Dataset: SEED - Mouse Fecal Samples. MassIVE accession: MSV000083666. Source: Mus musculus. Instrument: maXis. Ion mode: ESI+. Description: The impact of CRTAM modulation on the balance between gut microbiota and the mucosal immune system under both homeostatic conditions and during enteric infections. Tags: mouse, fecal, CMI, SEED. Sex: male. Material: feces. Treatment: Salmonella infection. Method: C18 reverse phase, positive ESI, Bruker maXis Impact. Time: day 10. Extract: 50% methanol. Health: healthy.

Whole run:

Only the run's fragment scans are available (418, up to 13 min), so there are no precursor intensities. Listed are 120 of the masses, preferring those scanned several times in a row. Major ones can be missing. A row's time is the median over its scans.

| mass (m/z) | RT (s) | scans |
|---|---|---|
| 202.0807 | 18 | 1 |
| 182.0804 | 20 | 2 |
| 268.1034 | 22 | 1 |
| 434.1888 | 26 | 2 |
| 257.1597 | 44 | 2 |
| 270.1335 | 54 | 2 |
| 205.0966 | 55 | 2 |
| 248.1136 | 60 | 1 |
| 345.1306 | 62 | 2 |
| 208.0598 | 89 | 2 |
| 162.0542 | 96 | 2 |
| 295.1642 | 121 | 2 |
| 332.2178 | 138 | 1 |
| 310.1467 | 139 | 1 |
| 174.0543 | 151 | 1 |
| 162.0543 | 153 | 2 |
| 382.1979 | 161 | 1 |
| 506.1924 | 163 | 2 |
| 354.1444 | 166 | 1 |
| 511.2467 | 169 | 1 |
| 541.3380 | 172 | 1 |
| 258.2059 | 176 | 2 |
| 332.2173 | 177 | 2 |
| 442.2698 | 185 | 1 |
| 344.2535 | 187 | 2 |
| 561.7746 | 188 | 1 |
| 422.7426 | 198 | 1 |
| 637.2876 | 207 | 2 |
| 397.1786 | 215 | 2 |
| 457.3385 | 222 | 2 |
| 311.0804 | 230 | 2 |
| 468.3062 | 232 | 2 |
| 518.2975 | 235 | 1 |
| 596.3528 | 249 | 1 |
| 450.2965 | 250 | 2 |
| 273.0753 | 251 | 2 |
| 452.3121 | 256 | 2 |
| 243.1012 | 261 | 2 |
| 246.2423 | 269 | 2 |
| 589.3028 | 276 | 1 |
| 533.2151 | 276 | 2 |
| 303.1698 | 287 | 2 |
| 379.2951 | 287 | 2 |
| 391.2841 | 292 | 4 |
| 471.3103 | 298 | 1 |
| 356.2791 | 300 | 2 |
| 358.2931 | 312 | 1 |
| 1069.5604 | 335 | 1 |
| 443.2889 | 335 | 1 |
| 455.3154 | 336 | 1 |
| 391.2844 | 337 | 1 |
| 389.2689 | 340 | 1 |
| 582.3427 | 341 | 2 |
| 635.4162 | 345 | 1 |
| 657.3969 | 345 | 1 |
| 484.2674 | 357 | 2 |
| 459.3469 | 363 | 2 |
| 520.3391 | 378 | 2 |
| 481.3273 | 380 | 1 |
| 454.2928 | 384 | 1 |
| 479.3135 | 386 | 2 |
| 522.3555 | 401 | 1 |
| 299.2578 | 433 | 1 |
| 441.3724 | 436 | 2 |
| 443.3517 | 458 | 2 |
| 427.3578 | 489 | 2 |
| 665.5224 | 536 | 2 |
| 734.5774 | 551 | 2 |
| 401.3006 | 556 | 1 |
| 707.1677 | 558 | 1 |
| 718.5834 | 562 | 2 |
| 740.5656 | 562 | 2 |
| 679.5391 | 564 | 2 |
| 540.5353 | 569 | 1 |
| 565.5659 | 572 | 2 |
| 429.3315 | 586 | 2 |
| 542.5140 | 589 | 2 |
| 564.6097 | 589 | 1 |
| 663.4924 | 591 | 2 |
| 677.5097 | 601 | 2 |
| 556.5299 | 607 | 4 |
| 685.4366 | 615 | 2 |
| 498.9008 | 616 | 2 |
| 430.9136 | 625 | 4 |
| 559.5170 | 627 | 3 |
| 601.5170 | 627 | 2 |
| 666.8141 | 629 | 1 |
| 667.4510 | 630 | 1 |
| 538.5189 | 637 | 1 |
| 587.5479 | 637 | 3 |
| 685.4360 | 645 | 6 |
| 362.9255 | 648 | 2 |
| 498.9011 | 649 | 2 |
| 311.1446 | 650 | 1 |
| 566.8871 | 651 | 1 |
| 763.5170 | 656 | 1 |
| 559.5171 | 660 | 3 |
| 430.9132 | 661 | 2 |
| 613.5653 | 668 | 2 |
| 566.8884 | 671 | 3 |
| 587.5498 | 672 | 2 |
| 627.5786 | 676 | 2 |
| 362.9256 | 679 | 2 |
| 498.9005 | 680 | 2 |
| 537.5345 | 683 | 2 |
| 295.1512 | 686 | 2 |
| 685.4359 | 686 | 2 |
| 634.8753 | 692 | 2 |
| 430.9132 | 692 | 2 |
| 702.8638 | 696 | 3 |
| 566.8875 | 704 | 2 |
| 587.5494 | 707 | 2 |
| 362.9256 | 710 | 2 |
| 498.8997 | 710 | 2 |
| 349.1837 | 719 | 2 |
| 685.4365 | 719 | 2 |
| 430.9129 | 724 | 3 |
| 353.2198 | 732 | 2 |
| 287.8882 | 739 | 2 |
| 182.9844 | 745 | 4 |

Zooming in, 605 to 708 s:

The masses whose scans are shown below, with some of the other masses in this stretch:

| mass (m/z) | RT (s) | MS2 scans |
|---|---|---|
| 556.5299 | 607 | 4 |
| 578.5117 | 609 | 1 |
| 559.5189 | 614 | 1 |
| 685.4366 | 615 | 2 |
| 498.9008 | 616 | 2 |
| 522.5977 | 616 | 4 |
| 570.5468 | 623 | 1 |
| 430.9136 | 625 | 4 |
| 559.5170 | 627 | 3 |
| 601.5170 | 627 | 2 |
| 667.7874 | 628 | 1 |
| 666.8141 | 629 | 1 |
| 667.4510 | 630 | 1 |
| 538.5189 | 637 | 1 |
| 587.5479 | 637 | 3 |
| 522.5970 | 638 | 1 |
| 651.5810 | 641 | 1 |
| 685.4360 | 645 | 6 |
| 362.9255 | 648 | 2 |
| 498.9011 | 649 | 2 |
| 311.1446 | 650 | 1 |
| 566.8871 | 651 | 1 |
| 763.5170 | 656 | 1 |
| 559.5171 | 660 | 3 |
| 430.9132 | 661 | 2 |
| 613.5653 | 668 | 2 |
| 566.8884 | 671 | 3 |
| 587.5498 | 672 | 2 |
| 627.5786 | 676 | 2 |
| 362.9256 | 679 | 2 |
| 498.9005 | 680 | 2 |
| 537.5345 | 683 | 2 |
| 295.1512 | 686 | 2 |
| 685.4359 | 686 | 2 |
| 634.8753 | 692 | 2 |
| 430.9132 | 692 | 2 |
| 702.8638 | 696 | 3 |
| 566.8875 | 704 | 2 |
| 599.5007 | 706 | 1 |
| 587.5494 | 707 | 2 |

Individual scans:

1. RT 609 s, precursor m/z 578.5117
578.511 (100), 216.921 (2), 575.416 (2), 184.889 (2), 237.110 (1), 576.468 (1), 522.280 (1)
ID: Ion formula C34H69NNaO4+; adduct and structure open. This ion alone may not settle the call.

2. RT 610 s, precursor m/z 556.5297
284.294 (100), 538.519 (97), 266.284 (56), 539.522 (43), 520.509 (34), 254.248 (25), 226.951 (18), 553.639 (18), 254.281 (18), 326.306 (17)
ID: Probably Cer 34:0;O3, C34H69NO4, as [M+H]+. (p = 0.85).
Annotated peaks:
  254.281 = C17H36N+
  266.284 = C18H36N+
  284.294 = C18H38NO+
  520.509 = C34H66NO2+ (2 H2O lost)
  538.519 = C34H68NO3+ (H2O lost)

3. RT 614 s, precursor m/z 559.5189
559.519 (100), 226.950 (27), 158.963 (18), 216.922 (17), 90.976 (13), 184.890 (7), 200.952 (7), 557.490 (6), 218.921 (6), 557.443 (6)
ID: Reads as inorganic or metal-containing ion. (p = 0.80)

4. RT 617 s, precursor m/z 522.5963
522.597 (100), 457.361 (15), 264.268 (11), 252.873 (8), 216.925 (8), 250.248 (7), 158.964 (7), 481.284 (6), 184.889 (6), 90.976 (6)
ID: Tentative composition C36H76N+. This scan alone may not settle the call.

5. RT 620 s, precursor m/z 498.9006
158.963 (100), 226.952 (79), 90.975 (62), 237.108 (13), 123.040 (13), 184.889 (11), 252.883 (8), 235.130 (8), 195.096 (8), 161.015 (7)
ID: Reads as salt cluster ion. (p = 0.64)

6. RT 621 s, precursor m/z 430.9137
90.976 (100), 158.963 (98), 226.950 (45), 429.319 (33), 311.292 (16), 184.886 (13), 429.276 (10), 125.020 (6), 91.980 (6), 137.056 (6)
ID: Reads as salt cluster ion. (p = 0.84)

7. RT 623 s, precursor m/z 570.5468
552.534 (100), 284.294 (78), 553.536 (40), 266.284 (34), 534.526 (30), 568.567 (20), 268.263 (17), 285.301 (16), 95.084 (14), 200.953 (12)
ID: Tentatively the lipid Cer 35:0;O3 (C35H71NO4, [M+H]+). (p = 0.50).
Annotated peaks:
  95.084 = C7H11+
  266.284 = C18H36N+
  268.263 = C17H34NO+
  284.294 = C18H38NO+
  552.534 = C35H70NO3+ (H2O lost)

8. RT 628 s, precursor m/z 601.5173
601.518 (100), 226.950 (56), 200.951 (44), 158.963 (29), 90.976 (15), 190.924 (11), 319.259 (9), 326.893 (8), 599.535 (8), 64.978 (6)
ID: Reads as inorganic or metal-containing ion. (p = 0.80)

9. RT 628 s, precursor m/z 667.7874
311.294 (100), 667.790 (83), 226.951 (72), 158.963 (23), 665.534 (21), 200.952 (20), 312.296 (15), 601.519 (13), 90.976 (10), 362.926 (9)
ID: Reads as inorganic or metal-containing ion. (p = 0.80)

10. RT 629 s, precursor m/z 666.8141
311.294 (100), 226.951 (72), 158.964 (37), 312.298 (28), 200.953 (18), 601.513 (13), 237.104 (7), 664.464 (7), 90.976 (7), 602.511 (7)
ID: Reads as inorganic or metal-containing ion. (p = 0.80)

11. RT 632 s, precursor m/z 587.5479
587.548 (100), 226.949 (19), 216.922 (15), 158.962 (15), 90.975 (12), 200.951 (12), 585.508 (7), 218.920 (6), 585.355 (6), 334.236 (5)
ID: Reads as inorganic or metal-containing ion. (p = 0.80)

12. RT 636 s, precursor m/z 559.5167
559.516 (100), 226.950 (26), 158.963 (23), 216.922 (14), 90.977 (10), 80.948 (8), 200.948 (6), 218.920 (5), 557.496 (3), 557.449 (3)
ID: Reads as inorganic or metal-containing ion. (p = 0.80)

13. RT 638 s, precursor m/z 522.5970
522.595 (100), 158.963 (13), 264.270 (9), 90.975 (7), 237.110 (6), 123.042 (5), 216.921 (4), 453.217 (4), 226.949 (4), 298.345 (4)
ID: Reads as inorganic or metal-containing ion. (p = 0.80)

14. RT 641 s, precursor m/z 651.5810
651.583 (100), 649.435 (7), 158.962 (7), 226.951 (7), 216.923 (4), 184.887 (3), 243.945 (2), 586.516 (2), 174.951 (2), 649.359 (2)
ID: Reads as inorganic or metal-containing ion. (p = 0.65)

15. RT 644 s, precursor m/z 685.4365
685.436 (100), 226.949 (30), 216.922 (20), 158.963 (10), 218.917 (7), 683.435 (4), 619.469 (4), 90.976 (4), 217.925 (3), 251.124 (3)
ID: Tentative composition C42H63NaO4P+. This ion alone may not settle the call.

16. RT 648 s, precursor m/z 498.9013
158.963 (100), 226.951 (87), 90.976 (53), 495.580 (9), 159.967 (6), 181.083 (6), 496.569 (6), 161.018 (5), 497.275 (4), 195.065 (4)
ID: Reads as salt cluster ion. (p = 0.96)

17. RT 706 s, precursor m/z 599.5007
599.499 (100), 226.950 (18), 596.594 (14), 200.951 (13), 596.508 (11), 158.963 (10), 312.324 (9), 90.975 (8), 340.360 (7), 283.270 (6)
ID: Reads as inorganic or metal-containing ion. This scan alone may not settle the call. (p = 0.78)

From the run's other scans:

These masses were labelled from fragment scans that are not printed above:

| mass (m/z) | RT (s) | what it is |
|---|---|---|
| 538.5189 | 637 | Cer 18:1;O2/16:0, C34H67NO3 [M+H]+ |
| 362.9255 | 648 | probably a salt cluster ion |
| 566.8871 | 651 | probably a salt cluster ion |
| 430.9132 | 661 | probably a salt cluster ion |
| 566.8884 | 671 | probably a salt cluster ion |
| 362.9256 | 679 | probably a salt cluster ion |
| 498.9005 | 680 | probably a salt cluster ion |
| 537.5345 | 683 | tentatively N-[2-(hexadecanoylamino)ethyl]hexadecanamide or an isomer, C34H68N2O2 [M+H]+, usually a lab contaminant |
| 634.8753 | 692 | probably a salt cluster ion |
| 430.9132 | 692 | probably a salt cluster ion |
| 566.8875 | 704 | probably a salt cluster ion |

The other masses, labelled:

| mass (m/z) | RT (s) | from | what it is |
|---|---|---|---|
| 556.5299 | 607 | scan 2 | likely Cer 34:0;O3, C34H69NO4 [M+H]+ |
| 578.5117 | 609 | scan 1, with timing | probably [M+Na]+ of the molecule that gives 556.5299 (likely Cer 34:0;O3) |
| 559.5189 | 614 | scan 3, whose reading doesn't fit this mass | no label |
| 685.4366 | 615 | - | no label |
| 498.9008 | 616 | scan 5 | probably a salt cluster ion |
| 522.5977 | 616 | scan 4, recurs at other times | tentatively C36H76N+ (perhaps background, or a peak's tail) |
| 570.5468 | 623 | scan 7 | tentatively Cer 35:0;O3, C35H71NO4 [M+H]+ |
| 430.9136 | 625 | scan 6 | probably a salt cluster ion |
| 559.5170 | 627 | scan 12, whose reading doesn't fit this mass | no label |
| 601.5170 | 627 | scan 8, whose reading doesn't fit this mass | no label |
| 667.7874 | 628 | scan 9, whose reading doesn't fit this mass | no label |
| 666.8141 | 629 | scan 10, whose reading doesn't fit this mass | no label |
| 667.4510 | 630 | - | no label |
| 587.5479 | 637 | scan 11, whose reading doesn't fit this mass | no label |
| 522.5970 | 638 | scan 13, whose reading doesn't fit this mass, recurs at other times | no label (perhaps background, or a peak's tail) |
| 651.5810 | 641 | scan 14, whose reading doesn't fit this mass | no label |
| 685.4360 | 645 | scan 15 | tentatively C42H63NaO4P+ |
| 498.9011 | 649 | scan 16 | probably a salt cluster ion |
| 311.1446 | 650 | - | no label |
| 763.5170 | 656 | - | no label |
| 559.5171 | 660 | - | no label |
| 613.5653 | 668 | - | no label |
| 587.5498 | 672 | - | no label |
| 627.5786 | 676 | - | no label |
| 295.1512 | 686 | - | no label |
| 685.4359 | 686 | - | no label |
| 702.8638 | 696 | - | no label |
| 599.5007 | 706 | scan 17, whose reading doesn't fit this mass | no label |
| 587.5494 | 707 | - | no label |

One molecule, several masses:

- At 607 s, 2 masses probably come from one molecule, likely Cer 34:0;O3 (C34H69NO4): 556.5299 [M+H]+ and 578.5117 [M+Na]+.